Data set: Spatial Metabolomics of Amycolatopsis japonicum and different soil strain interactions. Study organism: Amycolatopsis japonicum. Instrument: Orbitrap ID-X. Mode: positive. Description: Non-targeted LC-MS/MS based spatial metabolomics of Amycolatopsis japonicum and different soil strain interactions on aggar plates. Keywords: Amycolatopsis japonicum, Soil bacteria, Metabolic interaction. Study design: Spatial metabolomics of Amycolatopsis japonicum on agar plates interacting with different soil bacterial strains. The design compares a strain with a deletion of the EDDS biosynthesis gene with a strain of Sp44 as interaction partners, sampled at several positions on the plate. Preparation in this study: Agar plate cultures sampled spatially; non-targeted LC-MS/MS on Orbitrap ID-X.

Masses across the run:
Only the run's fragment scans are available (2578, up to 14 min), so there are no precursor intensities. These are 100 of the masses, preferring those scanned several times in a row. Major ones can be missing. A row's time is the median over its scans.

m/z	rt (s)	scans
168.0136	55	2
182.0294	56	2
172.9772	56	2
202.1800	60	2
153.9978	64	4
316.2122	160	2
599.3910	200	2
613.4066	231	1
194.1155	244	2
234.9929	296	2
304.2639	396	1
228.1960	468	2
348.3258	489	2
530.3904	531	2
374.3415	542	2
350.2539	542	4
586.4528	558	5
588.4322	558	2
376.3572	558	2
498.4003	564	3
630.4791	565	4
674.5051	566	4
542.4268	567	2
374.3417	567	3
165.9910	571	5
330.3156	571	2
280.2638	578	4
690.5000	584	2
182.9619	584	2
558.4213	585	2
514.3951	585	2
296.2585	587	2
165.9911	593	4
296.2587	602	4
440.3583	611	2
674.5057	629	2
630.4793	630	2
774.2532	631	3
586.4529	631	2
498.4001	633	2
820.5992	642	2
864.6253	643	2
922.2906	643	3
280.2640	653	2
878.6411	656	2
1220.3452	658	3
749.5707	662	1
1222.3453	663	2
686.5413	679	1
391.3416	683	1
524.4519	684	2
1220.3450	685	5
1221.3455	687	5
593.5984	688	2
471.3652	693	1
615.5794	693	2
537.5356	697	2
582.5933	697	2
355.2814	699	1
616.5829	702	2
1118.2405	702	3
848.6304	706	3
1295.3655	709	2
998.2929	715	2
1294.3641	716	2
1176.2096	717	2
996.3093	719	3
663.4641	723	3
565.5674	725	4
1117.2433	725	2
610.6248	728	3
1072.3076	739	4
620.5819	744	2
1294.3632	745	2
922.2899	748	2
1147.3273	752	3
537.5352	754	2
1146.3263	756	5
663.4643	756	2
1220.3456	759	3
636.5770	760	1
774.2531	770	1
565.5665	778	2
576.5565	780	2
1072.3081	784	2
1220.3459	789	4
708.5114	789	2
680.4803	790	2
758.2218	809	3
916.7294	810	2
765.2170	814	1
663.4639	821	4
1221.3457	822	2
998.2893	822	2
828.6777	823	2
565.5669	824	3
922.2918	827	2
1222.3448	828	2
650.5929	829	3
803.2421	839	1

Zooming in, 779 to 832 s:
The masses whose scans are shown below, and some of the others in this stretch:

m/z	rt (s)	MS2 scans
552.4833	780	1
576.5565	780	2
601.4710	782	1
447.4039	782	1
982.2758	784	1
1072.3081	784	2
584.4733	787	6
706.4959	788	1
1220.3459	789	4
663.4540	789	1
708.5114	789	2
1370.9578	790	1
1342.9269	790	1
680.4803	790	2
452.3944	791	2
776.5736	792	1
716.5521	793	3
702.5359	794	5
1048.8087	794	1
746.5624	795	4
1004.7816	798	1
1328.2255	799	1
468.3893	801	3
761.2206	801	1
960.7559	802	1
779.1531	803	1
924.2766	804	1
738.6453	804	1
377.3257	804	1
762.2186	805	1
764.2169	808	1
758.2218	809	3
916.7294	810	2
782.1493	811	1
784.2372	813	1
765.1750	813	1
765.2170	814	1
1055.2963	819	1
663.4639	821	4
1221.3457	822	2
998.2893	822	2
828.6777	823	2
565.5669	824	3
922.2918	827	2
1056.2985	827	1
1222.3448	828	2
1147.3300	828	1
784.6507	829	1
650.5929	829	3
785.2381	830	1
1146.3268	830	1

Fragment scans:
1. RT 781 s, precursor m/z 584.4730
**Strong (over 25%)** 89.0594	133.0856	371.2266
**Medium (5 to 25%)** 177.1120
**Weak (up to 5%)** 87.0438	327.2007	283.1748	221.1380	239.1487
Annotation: [M+NH4]+ of C30H62O9; a weak lead is CCCCCCCCCCCCCCOCCOCCOCCOCCOCCOCCOCCOCCO or something close to it. Estimated probability 0.60. Class: Organooxygen compounds.

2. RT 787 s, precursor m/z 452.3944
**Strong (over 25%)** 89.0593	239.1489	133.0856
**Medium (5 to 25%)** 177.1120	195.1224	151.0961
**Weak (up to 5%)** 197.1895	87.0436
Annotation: Likely CCCCCCCCCCCCCCOCCOCCOCCOCCOCCO or a close isomer (C24H50O6, [M+NH4]+). Estimated probability 0.75. Class: Organooxygen compounds.

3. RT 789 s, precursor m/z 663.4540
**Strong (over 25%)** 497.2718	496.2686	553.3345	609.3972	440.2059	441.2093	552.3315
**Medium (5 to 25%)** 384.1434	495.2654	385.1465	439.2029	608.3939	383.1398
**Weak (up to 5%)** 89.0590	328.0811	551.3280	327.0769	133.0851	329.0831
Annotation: Ion C42H64O4P+, likely [M+H]+ of C42H63O4P; structure open. Some main peaks are unassigned, so the spectrum may be mixed.

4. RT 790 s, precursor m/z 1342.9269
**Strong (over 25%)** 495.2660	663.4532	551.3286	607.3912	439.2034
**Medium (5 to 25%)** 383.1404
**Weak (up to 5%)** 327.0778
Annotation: Appears at about the same time as scan 3, and the two masses fit one molecule, C42H63O4P, as [M+H]+ there and [2M+NH4]+ here. So this ion is probably C84H130NO8P2+.

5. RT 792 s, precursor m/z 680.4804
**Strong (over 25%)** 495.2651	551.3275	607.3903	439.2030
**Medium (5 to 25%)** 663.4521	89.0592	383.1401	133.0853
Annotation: Elutes with scan 3, and together they fit one molecule, C42H63O4P, as [M+H]+ there and [M+NH4]+ here. Tentatively Tris(2,4-di-tert-butylphenyl)phosphate, CC(C)(C)c1ccc(OP(=O)(Oc2ccc(C(C)(C)C)cc2C(C)(C)C)Oc2ccc(C(C)(C)C)cc2C(C)(C)C)c(C(C)(C)C)c1 (C42H63O4P, [M+NH4]+). Estimated probability 0.63.
Possible structures for C42H63O4P [M+NH4]+ (probability):
  Tris(2,4-di-tert-butylphenyl)phosphate, CC(C)(C)c1ccc(OP(=O)(Oc2ccc(C(C)(C)C)cc2C(C)(C)C)Oc2ccc(C(C)(C)C)cc2C(C)(C)C)c(C(C)(C)C)c1 0.63
  something else 0.37

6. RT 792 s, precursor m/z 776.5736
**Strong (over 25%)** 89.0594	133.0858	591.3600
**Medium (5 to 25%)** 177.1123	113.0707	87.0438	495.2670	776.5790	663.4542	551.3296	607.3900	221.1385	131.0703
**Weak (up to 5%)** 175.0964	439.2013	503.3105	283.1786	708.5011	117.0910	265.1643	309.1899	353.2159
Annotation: Best ion formula, uncertain: C38H82NO14+. Estimated probability 0.50. Class: Organooxygen compounds.
Possible structures for C38H78O14 [M+NH4]+ (probability):
  CCCCCCCCCCCCOCCOCCOCCOCCOCCOCCOCCOCCOCCOCCOCCOCCOCCO 0.42
  something else 0.58

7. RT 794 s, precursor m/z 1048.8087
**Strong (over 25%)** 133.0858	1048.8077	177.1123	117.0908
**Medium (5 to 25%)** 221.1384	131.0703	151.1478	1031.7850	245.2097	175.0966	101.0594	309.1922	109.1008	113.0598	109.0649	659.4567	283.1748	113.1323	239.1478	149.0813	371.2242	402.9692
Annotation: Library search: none. Formula: undetermined. By mass alone: 151.1478 C11H19+, 131.0703 C6H11O3+, 117.0908 C6H13O2+, 109.1008 C8H13+, 101.0594 C5H9O2+.

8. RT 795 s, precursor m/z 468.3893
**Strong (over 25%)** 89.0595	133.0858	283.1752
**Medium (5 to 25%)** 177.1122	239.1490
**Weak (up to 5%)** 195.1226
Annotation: Ion C24H54NO7+, likely [M+NH4]+ of C24H50O7; structure open. Estimated probability 0.84.
Possible structures for C24H50O7 [M+NH4]+ (probability):
  Hexaethylene glycol monododecyl ether, CCCCCCCCCCCCOCCOCCOCCOCCOCCOCCO 0.38
  CCCCCCCCCCC(C)OCCOCCOCCOCCOCCOCCO (in silico) 0.05
  something else 0.57

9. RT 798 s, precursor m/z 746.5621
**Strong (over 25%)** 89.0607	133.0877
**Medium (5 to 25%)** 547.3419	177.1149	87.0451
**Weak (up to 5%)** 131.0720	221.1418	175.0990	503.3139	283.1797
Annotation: Best ion formula, uncertain: C37H80NO13+.

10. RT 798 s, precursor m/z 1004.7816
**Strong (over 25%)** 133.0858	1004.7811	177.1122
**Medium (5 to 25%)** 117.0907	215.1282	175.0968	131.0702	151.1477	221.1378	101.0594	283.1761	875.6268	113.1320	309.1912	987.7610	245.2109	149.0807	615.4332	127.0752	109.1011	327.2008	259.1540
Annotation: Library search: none. Formula: undetermined. By mass alone: 151.1477 C11H19+, 131.0702 C6H11O3+, 117.0907 C6H13O2+, 113.1320 C8H17+, 101.0594 C5H9O2+.

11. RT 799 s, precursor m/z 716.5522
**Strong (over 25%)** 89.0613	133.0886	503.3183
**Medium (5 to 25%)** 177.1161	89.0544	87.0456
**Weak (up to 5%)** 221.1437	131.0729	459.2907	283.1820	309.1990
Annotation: Best ion formula, uncertain: C36H78NO12+. A better scan would help confirm this. Some main peaks are unassigned, so the spectrum may be mixed.

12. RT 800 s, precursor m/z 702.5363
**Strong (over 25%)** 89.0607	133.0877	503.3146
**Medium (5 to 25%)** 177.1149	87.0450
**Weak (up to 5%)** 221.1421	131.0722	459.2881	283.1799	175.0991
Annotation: Best ion formula, uncertain: C35H76NO12+.

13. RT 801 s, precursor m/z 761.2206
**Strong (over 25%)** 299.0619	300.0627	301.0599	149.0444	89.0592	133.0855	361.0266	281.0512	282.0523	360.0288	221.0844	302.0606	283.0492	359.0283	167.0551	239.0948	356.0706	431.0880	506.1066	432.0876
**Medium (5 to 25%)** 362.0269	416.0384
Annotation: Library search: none. Formula: undetermined. By mass alone: 149.0444 C5H9O5+, 89.0592 C4H9O2+.

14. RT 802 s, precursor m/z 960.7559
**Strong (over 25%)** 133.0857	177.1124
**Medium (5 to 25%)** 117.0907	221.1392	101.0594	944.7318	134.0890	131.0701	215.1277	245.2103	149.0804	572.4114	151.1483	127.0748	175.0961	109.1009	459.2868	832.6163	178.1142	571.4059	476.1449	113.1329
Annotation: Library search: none. Formula: undetermined. By mass alone: 151.1483 C11H19+, 149.0804 C6H13O4+, 131.0701 C6H11O3+, 117.0907 C6H13O2+, 101.0594 C5H9O2+.

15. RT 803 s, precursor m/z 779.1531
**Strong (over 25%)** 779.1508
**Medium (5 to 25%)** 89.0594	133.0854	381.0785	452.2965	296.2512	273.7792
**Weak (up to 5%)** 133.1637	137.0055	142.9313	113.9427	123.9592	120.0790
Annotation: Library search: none. Formula: undetermined. By mass alone: 89.0594 C4H9O2+.

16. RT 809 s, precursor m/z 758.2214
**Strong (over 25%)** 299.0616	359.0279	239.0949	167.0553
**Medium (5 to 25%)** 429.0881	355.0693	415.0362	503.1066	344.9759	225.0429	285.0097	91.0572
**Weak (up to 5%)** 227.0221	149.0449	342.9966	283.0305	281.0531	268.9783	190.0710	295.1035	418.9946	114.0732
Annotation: Likely siloxane background ion. Estimated probability 0.95.

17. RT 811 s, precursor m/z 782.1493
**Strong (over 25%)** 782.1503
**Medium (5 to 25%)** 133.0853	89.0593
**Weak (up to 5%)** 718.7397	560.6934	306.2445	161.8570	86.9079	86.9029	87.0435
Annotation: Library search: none. Formula: undetermined. By mass alone: 89.0593 C4H9O2+, 87.0435 C4H7O2+.

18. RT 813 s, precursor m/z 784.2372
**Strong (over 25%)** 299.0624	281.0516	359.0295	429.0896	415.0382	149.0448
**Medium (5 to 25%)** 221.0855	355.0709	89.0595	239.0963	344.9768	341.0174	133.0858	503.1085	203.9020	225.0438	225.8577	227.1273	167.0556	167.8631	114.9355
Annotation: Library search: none. Formula: undetermined. By mass alone: 167.0556 C6H7N4O2+, 89.0595 C4H9O2+.

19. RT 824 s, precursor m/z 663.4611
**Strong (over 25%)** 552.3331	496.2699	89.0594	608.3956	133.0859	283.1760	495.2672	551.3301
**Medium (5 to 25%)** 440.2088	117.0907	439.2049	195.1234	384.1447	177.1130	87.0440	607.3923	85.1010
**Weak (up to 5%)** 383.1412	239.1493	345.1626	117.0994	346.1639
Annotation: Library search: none. Formula: undetermined. By mass alone: 117.0907 C6H13O2+, 89.0594 C4H9O2+, 87.0440 C4H7O2+, 85.1010 C6H13+.

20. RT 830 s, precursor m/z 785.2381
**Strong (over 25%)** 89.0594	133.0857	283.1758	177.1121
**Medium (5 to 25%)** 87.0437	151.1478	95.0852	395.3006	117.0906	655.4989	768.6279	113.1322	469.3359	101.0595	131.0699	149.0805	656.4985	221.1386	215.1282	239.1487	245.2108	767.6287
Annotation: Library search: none. Formula: undetermined. By mass alone: 151.1478 C11H19+, 117.0906 C6H13O2+, 95.0852 C7H11+, 89.0594 C4H9O2+, 87.0437 C4H7O2+.

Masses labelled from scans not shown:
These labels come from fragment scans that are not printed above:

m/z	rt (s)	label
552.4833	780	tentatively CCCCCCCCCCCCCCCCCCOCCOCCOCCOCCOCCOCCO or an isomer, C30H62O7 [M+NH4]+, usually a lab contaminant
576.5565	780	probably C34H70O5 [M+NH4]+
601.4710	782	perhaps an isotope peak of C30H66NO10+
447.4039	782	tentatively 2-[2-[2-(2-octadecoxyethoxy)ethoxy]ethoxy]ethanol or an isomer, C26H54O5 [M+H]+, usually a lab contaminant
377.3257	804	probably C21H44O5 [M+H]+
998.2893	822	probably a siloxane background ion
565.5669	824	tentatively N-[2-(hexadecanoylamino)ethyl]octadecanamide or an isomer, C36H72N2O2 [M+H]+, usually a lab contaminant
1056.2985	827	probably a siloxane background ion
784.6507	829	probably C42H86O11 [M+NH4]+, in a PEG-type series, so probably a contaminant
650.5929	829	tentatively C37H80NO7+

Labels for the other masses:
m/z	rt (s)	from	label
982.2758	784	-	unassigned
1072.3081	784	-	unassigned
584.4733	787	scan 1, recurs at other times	tentatively CCCCCCCCCCCCCCOCCOCCOCCOCCOCCOCCOCCOCCO or an isomer, C30H62O9 [M+NH4]+, usually a lab contaminant (perhaps background, or a peak's tail)
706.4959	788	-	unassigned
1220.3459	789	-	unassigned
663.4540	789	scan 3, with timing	probably [M+H]+ of the molecule that gives 680.4803 (tentatively Tris(2,4-di-tert-butylphenyl)phosphate), usually a lab contaminant
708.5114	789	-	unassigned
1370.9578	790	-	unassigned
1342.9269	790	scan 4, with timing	probably [2M+NH4]+ of the molecule that gives 680.4803 (tentatively Tris(2,4-di-tert-butylphenyl)phosphate), usually a lab contaminant
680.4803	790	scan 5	tentatively Tris(2,4-di-tert-butylphenyl)phosphate, C42H63O4P [M+NH4]+, usually a lab contaminant
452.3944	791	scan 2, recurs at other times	likely CCCCCCCCCCCCCCOCCOCCOCCOCCOCCO or an isomer, C24H50O6 [M+NH4]+, usually a lab contaminant (perhaps background, or a peak's tail)
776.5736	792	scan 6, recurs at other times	tentatively C38H82NO14+ (perhaps background, or a peak's tail)
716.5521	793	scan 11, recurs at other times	tentatively C36H78NO12+ (the spectrum may be mixed) (perhaps background, or a peak's tail)
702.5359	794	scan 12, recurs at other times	tentatively C35H76NO12+ (perhaps background, or a peak's tail)
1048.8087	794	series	likely a PEG-type polymer or detergent, in a series with steps of C2H4O
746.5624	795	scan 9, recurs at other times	tentatively C37H80NO13+ (perhaps background, or a peak's tail)
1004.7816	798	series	likely a PEG-type polymer or detergent, in a series with steps of C2H4O
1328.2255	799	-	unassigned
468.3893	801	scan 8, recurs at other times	probably C24H50O7 [M+NH4]+ (perhaps background, or a peak's tail)
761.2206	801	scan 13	unassigned
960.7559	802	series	likely a PEG-type polymer or detergent, in a series with steps of C2H4O
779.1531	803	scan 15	unassigned
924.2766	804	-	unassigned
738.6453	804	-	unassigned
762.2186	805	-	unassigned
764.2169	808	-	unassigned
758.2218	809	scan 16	probably a siloxane background ion
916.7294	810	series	likely a PEG-type polymer or detergent, in a series with steps of C2H4O
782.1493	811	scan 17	unassigned
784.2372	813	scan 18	unassigned
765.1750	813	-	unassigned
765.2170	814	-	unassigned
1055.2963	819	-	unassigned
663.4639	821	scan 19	unassigned
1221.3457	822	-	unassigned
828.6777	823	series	likely a PEG-type polymer or detergent, in a series with steps of C2H4O
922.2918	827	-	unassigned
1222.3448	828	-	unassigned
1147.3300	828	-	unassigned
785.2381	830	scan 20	unassigned
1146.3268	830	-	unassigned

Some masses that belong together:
- At 790 s, 3 masses probably come from one molecule, tentatively Tris(2,4-di-tert-butylphenyl)phosphate (C42H63O4P), usually a lab contaminant: 680.4803 [M+NH4]+, 663.4540 [M+H]+ and 1342.9269 [2M+NH4]+.